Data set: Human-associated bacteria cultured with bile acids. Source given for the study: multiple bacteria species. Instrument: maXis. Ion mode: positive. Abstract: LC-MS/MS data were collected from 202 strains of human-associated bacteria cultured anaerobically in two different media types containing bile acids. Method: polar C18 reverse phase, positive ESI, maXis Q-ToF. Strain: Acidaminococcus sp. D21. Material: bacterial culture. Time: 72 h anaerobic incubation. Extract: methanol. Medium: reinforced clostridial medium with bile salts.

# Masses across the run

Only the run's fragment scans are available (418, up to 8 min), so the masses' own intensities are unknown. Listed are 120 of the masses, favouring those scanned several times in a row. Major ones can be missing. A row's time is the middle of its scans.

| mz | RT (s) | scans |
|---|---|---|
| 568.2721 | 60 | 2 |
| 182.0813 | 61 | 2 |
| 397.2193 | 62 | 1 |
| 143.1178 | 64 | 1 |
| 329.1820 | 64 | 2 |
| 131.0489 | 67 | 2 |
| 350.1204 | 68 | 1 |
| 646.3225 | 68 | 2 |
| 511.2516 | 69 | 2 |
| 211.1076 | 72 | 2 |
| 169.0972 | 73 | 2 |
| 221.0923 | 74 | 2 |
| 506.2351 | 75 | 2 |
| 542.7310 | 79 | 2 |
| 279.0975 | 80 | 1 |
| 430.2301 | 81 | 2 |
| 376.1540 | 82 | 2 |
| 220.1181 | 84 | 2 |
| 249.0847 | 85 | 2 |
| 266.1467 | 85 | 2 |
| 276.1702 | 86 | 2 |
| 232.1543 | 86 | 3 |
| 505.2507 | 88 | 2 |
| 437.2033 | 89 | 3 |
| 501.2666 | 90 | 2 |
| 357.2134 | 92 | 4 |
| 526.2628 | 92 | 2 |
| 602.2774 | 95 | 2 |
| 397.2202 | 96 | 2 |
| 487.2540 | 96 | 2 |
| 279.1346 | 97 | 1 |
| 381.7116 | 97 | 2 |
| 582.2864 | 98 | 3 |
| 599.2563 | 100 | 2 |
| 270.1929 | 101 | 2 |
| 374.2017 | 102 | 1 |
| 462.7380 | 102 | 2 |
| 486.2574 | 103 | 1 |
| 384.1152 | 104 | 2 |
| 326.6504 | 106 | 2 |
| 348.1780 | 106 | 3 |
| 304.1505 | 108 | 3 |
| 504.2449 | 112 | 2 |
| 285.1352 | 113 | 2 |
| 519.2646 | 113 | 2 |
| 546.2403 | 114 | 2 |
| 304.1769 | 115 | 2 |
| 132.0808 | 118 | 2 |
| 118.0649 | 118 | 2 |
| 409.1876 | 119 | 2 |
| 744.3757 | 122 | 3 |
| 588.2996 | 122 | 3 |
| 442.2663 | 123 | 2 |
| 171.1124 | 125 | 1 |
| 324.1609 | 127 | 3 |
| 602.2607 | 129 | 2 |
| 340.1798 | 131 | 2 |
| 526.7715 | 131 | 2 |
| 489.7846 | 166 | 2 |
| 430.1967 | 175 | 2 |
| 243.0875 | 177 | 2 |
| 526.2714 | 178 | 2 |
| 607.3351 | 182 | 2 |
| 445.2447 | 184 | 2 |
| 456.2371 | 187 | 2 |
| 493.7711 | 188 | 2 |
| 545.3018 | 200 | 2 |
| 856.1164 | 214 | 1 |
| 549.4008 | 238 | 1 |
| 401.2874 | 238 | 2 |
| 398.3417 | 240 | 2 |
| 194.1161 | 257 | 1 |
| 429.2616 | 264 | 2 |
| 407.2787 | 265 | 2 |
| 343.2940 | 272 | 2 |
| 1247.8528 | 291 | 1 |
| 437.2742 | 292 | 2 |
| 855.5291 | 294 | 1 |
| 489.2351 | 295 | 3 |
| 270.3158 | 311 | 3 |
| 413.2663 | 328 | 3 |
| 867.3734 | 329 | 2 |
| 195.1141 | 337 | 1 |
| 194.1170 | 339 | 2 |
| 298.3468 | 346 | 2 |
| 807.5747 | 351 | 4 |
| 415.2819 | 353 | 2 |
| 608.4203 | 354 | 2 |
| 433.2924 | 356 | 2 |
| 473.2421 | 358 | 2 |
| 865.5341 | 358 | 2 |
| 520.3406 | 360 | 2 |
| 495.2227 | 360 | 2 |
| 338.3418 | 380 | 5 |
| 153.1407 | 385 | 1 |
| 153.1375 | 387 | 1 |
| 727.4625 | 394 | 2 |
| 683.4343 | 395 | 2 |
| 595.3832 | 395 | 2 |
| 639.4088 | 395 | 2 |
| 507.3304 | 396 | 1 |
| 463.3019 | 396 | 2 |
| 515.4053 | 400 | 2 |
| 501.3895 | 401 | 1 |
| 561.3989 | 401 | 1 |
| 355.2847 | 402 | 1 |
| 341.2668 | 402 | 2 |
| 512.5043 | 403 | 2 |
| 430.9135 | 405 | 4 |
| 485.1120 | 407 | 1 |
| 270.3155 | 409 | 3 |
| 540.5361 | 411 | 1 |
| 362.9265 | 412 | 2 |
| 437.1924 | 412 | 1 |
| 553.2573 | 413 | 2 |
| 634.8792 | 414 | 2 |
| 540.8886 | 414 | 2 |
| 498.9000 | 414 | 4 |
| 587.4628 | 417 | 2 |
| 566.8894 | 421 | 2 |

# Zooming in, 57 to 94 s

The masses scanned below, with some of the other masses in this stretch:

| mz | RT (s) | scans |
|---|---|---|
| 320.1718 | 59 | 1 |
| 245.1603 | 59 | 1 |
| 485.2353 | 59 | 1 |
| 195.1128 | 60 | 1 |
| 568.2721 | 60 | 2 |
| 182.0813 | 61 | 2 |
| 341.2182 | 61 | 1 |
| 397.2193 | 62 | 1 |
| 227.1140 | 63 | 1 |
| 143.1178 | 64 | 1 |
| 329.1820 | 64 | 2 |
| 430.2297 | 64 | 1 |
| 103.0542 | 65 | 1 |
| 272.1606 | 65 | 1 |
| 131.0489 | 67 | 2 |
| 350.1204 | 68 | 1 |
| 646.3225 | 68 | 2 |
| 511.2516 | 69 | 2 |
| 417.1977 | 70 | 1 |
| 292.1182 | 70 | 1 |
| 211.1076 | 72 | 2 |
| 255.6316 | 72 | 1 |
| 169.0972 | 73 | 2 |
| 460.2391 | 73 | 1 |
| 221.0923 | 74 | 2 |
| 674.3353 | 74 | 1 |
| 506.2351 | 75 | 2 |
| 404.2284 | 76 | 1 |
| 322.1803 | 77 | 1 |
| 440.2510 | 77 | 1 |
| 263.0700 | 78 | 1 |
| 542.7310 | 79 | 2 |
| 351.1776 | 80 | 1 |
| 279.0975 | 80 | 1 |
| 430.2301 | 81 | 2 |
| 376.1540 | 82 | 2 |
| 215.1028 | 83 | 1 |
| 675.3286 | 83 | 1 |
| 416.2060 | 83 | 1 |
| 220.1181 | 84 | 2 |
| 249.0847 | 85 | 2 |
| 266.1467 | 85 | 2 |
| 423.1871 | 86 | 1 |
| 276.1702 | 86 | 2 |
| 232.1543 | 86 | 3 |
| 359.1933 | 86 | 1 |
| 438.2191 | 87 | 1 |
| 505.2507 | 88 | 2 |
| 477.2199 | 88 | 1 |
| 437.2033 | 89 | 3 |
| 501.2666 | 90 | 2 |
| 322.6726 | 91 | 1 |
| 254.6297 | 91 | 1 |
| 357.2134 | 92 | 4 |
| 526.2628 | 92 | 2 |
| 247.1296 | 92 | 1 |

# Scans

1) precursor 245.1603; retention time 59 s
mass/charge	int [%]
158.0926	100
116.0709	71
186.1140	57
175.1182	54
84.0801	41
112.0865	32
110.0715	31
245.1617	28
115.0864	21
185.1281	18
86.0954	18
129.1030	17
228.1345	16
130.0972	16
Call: [M+H]+ of C10H20N4O3; a weak lead is C4:0 N-Acyl Arginine, CCCC(=O)NC(CCCNC(=N)N)C(=O)O or something close to it. This structure is predicted, not taken from a compound database.
Peak formulas, by exact mass: 84.0801: C5H10N+ (C5H11N3O3 lost) | 86.0954: C5H12N+ (C5H9N3O3 lost) | 110.0715: C5H8N3+ (C5H13NO3 lost) | 112.0865: C5H10N3+ (C5H11NO3 lost) | 115.0864: C5H11N2O+ (C5H10N2O2 lost) | 116.0709: C5H10NO2+ (C5H11N3O lost) | 129.1030: C6H13N2O+ (C4H8N2O2 lost) | 130.0972: C5H12N3O+ (C5H9NO2 lost) | 158.0926: C6H12N3O2+ (C4H9NO lost) | 175.1182: C6H15N4O2+ (C4H6O lost) | 185.1281: C9H17N2O2+ (CH4N2O lost) | 228.1345: C10H18N3O3+ (NH3 lost) | 245.1617: precursor

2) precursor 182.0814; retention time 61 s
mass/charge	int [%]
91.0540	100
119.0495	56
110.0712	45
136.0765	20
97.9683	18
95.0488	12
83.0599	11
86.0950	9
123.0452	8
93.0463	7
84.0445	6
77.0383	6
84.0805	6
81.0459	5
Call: Ion C9H12NO3+, likely [M+H]+ of C9H11NO3; structure open.
Peak formulas, by exact mass: 77.0383: C6H5+ (C3H7NO3 lost) | 84.0445: C4H6NO+ (C5H6O2 lost) | 84.0805: C5H10N+ (C4H2O3 lost) | 91.0540: C7H7+ (C2H5NO3 lost) | 95.0488: C6H7O+ (C3H5NO2 lost) | 119.0495: C8H7O+ (CH5NO2 lost) | 136.0765: C8H10NO+ (CH2O2 lost)
Structure candidates for C9H11NO3 [M+H]+, most likely first: Tyrosine, NC(Cc1ccc(O)cc1)C(=O)O 0.36 | o-Tyrosine, NC(Cc1ccccc1O)C(=O)O 0.10 | none of these 0.54

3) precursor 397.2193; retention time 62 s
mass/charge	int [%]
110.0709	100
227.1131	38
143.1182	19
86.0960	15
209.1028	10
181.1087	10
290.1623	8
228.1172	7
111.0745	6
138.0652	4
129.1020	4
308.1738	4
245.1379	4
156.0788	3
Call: Ion C17H29N6O5+, likely [M+H]+ of C17H28N6O5; structure open.
Peak formulas, by exact mass: 86.0960: C5H12N+ | 110.0709: C5H8N3+ | 129.1020: C6H13N2O+ | 143.1182: C7H15N2O+ | 181.1087: C8H13N4O+ | 209.1028: C9H13N4O2+ (C8H16N2O3 lost) | 227.1131: C9H15N4O3+ (C8H14N2O2 lost)
Structure candidates for C17H28N6O5 [M+H]+, most likely first: CC(C)CC(NC(=O)CN)C(=O)NC(Cc1cnc[nH]1)C(=O)NC(C)C(=O)O (in silico) 0.12 | CCC(C)C(NC(=O)CN)C(=O)NC(Cc1cnc[nH]1)C(=O)NC(C)C(=O)O (in silico) 0.10 | none of these 0.78

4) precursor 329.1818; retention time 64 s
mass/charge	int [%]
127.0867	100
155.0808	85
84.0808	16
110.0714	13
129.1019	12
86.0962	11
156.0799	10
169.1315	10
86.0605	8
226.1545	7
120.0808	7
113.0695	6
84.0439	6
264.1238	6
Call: Ion C14H25N4O5+, likely [M+H]+ of C14H24N4O5; structure open.
Peak formulas, by exact mass: 84.0439: C4H6NO+ | 84.0808: C5H10N+ | 86.0605: C4H8NO+ | 86.0962: C5H12N+ | 110.0714: C5H8N3+ | 120.0808: C8H10N+ | 127.0867: C6H11N2O+ | 129.1019: C6H13N2O+ | 155.0808: C7H11N2O2+ (C7H14N2O3 lost) | 156.0799: C11H10N+ | 226.1545: C11H20N3O2+ (C3H5NO3 lost)
Structure candidates for C14H24N4O5 [M+H]+, most likely first: CC(C)C(NC(=O)C1CCCN1C(=O)CN)C(=O)NCC(=O)O (in silico) 0.13 | none of these 0.87

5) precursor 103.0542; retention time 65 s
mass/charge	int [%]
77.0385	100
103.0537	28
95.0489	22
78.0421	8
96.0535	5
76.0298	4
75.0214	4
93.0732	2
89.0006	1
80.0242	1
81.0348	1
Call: Ion formula C8H7+; adduct and structure open.
Peak formulas, by exact mass: 77.0385: C6H5+ (C2H2 lost) | 103.0537: precursor

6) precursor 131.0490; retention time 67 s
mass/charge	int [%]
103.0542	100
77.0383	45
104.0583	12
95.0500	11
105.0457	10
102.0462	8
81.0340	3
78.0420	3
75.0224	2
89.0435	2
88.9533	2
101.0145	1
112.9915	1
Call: Ion formula C9H7O+; adduct and structure open.
Peak formulas, by exact mass: 77.0383: C6H5+ (C3H2O lost) | 103.0542: C8H7+ (CO lost)

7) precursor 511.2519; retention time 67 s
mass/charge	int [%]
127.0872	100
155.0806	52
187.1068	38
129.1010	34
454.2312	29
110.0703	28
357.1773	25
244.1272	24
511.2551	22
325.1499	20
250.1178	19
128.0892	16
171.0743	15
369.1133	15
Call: [M+H]+ of C22H34N6O8; a weak lead is CC(NC(=O)C1CCCN1C(=O)CNC(=O)C1CC(O)CN1C(=O)C1CCCN1C(=O)CN)C(=O)O or something close to it. Likely class: Polypeptides. A better scan would help confirm this.
Peak formulas, by exact mass: 110.0703: C5H8N3+ | 127.0872: C6H11N2O+ | 155.0806: C7H11N2O2+ | 171.0743: C5H9N5O2+• | 187.1068: C8H15N2O3+ | 244.1272: C8H16N6O3+• | 250.1178: C12H16N3O3+ | 325.1499: C14H21N4O5+ (C8H14N2O3 lost) | 357.1773: C15H25N4O6+ (C7H10N2O2 lost) | 369.1133: C13H17N6O7+ (C9H18O lost) | 454.2312: C20H32N5O7+ (C2H3NO lost) | 511.2551: precursor
Structure candidates for C22H34N6O8 [M+H]+, most likely first: CC(NC(=O)C1CCCN1C(=O)CNC(=O)C1CC(O)CN1C(=O)C1CCCN1C(=O)CN)C(=O)O 0.39 | none of these 0.61

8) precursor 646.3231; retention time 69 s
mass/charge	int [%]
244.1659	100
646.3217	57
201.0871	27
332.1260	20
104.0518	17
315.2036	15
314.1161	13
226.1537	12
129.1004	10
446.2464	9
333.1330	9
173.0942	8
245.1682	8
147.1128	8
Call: [M+H]+ of C27H47N7O9S; probably CSCCC(NC(=O)C(C)NC(=O)C(N)CCC(=O)O)C(=O)NC(C)C(=O)N1CCCC1C(=O)NC(CCCCN)C(=O)O or a near isomer. Likely class: Polypeptides.
Peak formulas, by exact mass: 104.0518: C4H10NS+ | 147.1128: C6H15N2O2+ | 244.1659: C11H22N3O3+ | 315.2036: C14H27N4O4+ | 446.2464: C24H36N3O3S+ | 646.3217: precursor

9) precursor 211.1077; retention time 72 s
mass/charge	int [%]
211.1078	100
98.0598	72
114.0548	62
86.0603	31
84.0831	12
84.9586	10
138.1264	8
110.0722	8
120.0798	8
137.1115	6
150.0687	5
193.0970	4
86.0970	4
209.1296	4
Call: [M+H]+ of C10H14N2O3; a weak lead is Cyclic-Pro-hyp, O=C1C2CC(O)CN2C(=O)C2CCCN12 or something close to it. Likely class: Carboxylic acids and derivatives.
Peak formulas, by exact mass: 86.0603: C4H8NO+ (C6H7NO2 lost) | 86.0970: C5H12N+ (C5H3NO3 lost) | 98.0598: C5H8NO+ (C5H7NO2 lost) | 114.0548: C5H8NO2+ (C5H7NO lost) | 120.0798: C8H10N+ (C2H5NO3 lost) | 193.0970: C10H13N2O2+ (H2O lost) | 211.1078: precursor

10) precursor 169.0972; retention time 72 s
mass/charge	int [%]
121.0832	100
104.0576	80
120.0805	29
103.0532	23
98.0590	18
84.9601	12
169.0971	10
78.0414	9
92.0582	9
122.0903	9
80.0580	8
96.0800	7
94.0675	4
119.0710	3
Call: Best ion formula, uncertain: C8H13N2O2+.

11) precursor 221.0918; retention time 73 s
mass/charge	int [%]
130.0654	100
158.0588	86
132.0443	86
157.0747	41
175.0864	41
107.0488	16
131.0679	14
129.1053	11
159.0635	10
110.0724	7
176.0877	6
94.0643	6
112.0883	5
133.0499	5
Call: Ion C11H13N2O3+, likely [M+H]+ of C11H12N2O3; structure open.
Peak formulas, by exact mass: 94.0643: C6H8N+ (C5H5NO3 lost) | 107.0488: C7H7O+ (C4H6N2O2 lost) | 130.0654: C9H8N+ (C2H5NO3 lost) | 132.0443: C8H6NO+ (C3H7NO2 lost) | 175.0864: C10H11N2O+ (CH2O2 lost)
Structure candidates for C11H12N2O3 [M+H]+, most likely first: Oxindolylalanine, NC(CC1C(=O)Nc2ccccc21)C(=O)O 0.39 | 2-amino-3-(3-hydroxyindol-3-yl)propanoic acid, NC(CC1(O)C=Nc2ccccc21)C(=O)O 0.05 | 2-(3-amino-2-oxo-3,4-dihydro-1H-quinolin-4-yl)acetic acid, NC1C(=O)Nc2ccccc2C1CC(=O)O 0.04 | NC1CC2(O)C(O)c3ccccc3N2C1=O (in silico) 0.03 | none of these 0.49

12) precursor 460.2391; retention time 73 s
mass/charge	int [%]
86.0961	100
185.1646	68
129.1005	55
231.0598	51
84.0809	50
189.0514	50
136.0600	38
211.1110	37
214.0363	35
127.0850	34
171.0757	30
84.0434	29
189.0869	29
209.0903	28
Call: Fragments with one fitting formula: 171.0757 C7H11N2O3+, 86.0961 C5H12N+, 84.0809 C5H10N+. Commonly read as 86.0961 (leucine or isoleucine immonium), 84.0809 (lysine or pipecolate immonium), though other structures fit. No formula scored well. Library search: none.

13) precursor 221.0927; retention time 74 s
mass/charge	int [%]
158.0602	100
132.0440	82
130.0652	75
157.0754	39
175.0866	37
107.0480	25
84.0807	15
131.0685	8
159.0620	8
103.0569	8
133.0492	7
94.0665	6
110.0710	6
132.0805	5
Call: Tentatively Oxindolylalanine, NC(CC1C(=O)Nc2ccccc21)C(=O)O (C11H12N2O3, [M+H]+).
Peak formulas, by exact mass: 84.0807: C5H10N+ (C6H3NO3 lost) | 130.0652: C9H8N+ (C2H5NO3 lost) | 132.0440: C8H6NO+ (C3H7NO2 lost) | 132.0805: C9H10N+ (C2H3NO3 lost) | 157.0754: C10H9N2+ (CH2O2 + H2O lost) | 158.0602: C10H8NO+ (CH5NO2 lost) | 175.0866: C10H11N2O+ (CH2O2 lost)
Structure candidates for C11H12N2O3 [M+H]+, most likely first: Oxindolylalanine, NC(CC1C(=O)Nc2ccccc21)C(=O)O 0.55 | none of these 0.45

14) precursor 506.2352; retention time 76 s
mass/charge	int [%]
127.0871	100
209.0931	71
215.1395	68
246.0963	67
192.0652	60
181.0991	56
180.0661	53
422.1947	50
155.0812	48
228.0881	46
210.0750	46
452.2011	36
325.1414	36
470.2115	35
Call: Best ion formula, uncertain: C21H36N3O11+. A better scan would help confirm this.
Peak formulas, by exact mass: 127.0871: C6H11N2O+ | 155.0812: C7H11N2O2+ | 180.0661: C9H10NO3+ | 192.0652: C10H10NO3+ | 209.0931: C10H13N2O3+ | 210.0750: C10H12NO4+ | 215.1395: C10H19N2O3+ | 228.0881: C13H12N2O2+• | 246.0963: C10H16NO6+ | 452.2011: C21H30N3O8+ (3 H2O lost) | 470.2115: C21H32N3O9+ (2 H2O lost)

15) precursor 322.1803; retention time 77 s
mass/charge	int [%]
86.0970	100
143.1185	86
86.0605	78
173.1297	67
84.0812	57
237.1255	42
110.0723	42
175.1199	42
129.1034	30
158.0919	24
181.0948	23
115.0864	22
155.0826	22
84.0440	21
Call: Fragments with one fitting formula: 158.0919 C6H12N3O2+, 143.1185 C7H15N2O+, 115.0864 C5H11N2O+, 86.0970 C5H12N+, 86.0605 C4H8NO+, 84.0812 C5H10N+, 84.0440 C4H6NO+. Commonly read as 86.0970 (leucine or isoleucine immonium), 84.0812 (lysine or pipecolate immonium), 84.0440 (glutamate or glutamine fragment), though other structures fit. No formula scored well. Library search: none.

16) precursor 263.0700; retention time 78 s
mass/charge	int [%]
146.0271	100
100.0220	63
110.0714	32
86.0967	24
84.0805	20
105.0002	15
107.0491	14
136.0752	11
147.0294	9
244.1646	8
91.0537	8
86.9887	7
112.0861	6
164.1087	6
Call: Fragments with one fitting formula: 91.0537 C7H7+, 86.0967 C5H12N+, 84.0805 C5H10N+. Commonly read as 86.0967 (leucine or isoleucine immonium), 84.0805 (lysine or pipecolate immonium), though other structures fit. No formula scored well. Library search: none.

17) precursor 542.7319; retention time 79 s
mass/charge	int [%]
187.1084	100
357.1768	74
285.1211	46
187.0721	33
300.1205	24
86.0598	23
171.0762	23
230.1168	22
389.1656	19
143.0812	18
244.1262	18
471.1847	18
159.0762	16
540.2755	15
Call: Fragments with one fitting formula: 171.0762 C7H11N2O3+, 159.0762 C6H11N2O3+, 143.0812 C6H11N2O2+, 86.0598 C4H8NO+. No formula scored well. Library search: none.

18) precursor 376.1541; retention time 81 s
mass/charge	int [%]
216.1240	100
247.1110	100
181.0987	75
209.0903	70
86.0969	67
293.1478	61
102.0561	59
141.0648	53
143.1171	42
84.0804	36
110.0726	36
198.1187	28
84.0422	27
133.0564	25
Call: Neutral losses: C5H7NO3 to 247.1110. Fragments with one fitting formula: 86.0969 C5H12N+, 84.0804 C5H10N+. Commonly read as 86.0969 (leucine or isoleucine immonium), 84.0804 (lysine or pipecolate immonium), though other structures fit. No formula scored well. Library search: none.

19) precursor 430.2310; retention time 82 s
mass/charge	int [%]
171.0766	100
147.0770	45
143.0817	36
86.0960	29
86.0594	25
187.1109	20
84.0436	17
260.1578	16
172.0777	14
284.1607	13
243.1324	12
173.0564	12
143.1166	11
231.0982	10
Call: Ion C18H32N5O7+, likely [M+H]+ of C18H31N5O7; structure open. A better scan would help confirm this.
Peak formulas, by exact mass: 84.0436: C4H6NO+ | 86.0594: C4H8NO+ | 86.0960: C5H12N+ | 143.0817: C6H11N2O2+ | 147.0770: C5H11N2O3+ | 171.0766: C7H11N2O3+ | 173.0564: C6H9N2O4+ | 187.1109: C13H15O+ | 231.0982: C9H15N2O5+ (C9H17N3O2 lost) | 284.1607: C13H22N3O4+ (C5H10N2O3 lost)

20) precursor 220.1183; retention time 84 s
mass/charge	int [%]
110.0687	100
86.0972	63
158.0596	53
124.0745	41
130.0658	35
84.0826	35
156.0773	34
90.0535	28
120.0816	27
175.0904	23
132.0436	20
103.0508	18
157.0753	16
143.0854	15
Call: Best ion formula, uncertain: C9H18NO5+. Much of the strong signal is not assigned to this ion.

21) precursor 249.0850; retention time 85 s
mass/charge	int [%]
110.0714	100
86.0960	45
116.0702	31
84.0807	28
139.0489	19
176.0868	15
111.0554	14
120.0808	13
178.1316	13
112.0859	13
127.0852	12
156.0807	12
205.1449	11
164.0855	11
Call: Best ion formula, uncertain: C10H14N2NaO4+.

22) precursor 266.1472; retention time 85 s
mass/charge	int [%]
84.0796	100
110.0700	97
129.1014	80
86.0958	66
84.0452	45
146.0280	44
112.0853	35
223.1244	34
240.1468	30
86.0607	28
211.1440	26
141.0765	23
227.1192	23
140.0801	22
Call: Fragments with one fitting formula: 86.0958 C5H12N+, 86.0607 C4H8NO+, 84.0452 C4H6NO+. Commonly read as 86.0958 (leucine or isoleucine immonium), 84.0452 (glutamate or glutamine fragment), though other structures fit. No formula scored well. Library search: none.

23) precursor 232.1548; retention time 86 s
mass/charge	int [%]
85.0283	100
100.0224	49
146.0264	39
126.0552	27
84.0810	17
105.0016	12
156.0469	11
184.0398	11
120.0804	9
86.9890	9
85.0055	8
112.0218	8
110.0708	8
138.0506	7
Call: Best ion formula, uncertain: C11H22NO4+.
Peak formulas, by exact mass: 84.0810: C5H10N+ (C6H12O4 lost) | 85.0283: C4H5O2+ (C7H17NO2 lost) | 120.0804: C8H10N+ | 126.0552: C6H8NO2+

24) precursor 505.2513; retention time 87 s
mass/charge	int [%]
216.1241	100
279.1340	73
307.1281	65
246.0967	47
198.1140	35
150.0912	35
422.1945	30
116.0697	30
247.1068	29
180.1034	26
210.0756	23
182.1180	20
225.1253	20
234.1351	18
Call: Fragments with one fitting formula: 116.0697 C5H10NO2+. No formula scored well. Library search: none.

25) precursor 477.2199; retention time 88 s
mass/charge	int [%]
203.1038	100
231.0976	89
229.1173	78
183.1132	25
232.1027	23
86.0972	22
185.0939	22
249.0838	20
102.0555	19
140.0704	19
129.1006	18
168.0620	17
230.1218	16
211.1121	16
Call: Ion C19H33N4O10+, likely [M+H]+ of C19H32N4O10; structure open.
Peak formulas, by exact mass: 86.0972: C5H12N+ | 102.0555: C4H8NO2+ | 140.0704: C7H10NO2+ | 168.0620: C3H10N3O5+ | 183.1132: C9H15N2O2+ | 185.0939: C11H11N3+• | 203.1038: C8H15N2O4+ | 211.1121: C15H15O+ | 229.1173: C10H17N2O4+ | 231.0976: C9H15N2O5+ | 249.0838: C7H13N4O6+
Structure candidates for C19H32N4O10 [M+H]+, most likely first: CC(C)C(NC(=O)C(CCC(=O)O)NC(=O)C(CCC(=O)O)NC(=O)C(N)C(C)O)C(=O)O (in silico) 0.14 | none of these 0.86

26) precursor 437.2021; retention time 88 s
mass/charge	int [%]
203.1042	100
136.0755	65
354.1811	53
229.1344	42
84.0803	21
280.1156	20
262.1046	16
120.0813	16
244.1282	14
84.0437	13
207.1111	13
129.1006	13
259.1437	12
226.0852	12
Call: Ion C20H29N4O7+, likely [M+H]+ of C20H28N4O7; structure open.
Peak formulas, by exact mass: 84.0437: C4H6NO+ | 84.0803: C5H10N+ | 120.0813: C8H10N+ | 136.0755: C8H10NO+ | 203.1042: C11H13N3O+• | 229.1344: C14H17N2O+ | 244.1282: C10H18N3O4+ (C10H11NO3 lost) | 259.1437: C15H19N2O2+ (C5H10N2O5 lost) | 280.1156: C12H16N4O4+•

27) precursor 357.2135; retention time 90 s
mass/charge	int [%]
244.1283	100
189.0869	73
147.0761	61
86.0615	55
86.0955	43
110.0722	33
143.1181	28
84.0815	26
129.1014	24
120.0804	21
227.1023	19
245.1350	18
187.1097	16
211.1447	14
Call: [M+H]+ of C16H28N4O5; a weak lead is Ile-Pro-Gln, CCC(C)C(N)C(=O)N1CCCC1C(=O)NC(CCC(N)=O)C(=O)O or something close to it. A better scan would help confirm this.
Peak formulas, by exact mass: 84.0815: C5H10N+ | 86.0955: C5H12N+ | 120.0804: C8H10N+ | 129.1014: C6H13N2O+ | 143.1181: C7H15N2O+ | 147.0761: C5H11N2O3+ | 187.1097: C11H13N3+• | 189.0869: C7H13N2O4+ (C9H16N2O lost) | 211.1447: C11H19N2O2+ (C5H10N2O3 lost) | 227.1023: C10H15N2O4+ (C6H14N2O lost) | 244.1283: C10H18N3O4+ (C6H11NO lost)
Structure candidates for C16H28N4O5 [M+H]+, most likely first: Ile-Pro-Gln, CCC(C)C(N)C(=O)N1CCCC1C(=O)NC(CCC(N)=O)C(=O)O 0.35 | Leu-Pro-Gln, CC(C)CC(N)C(=O)N1CCCC1C(=O)NC(CCC(N)=O)C(=O)O 0.18 | none of these 0.47

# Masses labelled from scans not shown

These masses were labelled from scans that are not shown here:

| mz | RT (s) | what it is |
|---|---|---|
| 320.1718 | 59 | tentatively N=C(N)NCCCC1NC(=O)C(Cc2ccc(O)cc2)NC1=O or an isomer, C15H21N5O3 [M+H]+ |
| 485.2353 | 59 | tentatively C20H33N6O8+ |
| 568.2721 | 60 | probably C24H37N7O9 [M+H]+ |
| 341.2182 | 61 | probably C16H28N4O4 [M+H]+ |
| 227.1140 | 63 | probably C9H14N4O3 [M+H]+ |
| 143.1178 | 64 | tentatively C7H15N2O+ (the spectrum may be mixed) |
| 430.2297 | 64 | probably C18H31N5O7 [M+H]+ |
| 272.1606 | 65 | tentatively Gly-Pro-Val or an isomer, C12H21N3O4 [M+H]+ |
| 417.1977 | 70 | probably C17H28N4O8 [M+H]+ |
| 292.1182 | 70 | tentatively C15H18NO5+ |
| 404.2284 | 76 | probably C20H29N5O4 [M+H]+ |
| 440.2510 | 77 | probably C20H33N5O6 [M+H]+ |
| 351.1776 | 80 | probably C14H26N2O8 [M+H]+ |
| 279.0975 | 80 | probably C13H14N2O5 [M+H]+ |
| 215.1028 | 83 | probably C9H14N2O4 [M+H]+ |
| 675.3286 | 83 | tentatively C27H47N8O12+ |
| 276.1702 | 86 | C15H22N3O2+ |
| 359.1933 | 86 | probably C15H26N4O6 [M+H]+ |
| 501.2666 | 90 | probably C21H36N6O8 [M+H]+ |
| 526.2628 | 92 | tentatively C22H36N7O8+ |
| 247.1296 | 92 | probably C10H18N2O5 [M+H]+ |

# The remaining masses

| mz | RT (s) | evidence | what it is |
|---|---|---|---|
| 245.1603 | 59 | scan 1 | tentatively C4:0 N-Acyl Arginine or an isomer, C10H20N4O3 [M+H]+ |
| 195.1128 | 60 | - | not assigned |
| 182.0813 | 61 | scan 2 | probably C9H11NO3 [M+H]+ |
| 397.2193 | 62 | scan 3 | probably C17H28N6O5 [M+H]+ |
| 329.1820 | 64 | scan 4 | probably C14H24N4O5 [M+H]+ |
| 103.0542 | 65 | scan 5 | C8H7+ |
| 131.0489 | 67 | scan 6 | C9H7O+ |
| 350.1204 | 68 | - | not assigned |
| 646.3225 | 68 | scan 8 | likely CSCCC(NC(=O)C(C)NC(=O)C(N)CCC(=O)O)C(=O)NC(C)C(=O)N1CCCC1C(=O)NC(CCCCN)C(=O)O or an isomer, C27H47N7O9S [M+H]+ |
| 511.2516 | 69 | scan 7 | tentatively CC(NC(=O)C1CCCN1C(=O)CNC(=O)C1CC(O)CN1C(=O)C1CCCN1C(=O)CN)C(=O)O or an isomer, C22H34N6O8 [M+H]+ |
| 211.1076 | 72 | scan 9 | tentatively Cyclic-Pro-hyp or an isomer, C10H14N2O3 [M+H]+ |
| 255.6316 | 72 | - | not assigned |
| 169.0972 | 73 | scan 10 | tentatively C8H13N2O2+ |
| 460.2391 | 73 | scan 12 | not assigned |
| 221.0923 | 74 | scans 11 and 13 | tentatively Oxindolylalanine, C11H12N2O3 [M+H]+ |
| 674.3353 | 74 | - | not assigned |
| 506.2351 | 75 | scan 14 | tentatively C21H36N3O11+ |
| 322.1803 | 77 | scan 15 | not assigned |
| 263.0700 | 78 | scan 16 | not assigned |
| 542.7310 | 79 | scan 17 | not assigned |
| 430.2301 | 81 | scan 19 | probably C18H31N5O7 [M+H]+ |
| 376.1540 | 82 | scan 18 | not assigned |
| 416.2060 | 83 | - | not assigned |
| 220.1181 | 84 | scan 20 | tentatively C9H18NO5+ (the spectrum may be mixed) |
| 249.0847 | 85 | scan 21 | tentatively C10H14N2NaO4+ |
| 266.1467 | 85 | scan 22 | not assigned |
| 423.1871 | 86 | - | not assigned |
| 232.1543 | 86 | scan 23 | tentatively C11H22NO4+ |
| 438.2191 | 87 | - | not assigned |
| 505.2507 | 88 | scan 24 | not assigned |
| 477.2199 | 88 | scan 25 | probably C19H32N4O10 [M+H]+ |
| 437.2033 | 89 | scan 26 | probably C20H28N4O7 [M+H]+ |
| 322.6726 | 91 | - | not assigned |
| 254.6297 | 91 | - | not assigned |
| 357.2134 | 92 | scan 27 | tentatively Ile-Pro-Gln or an isomer, C16H28N4O5 [M+H]+ |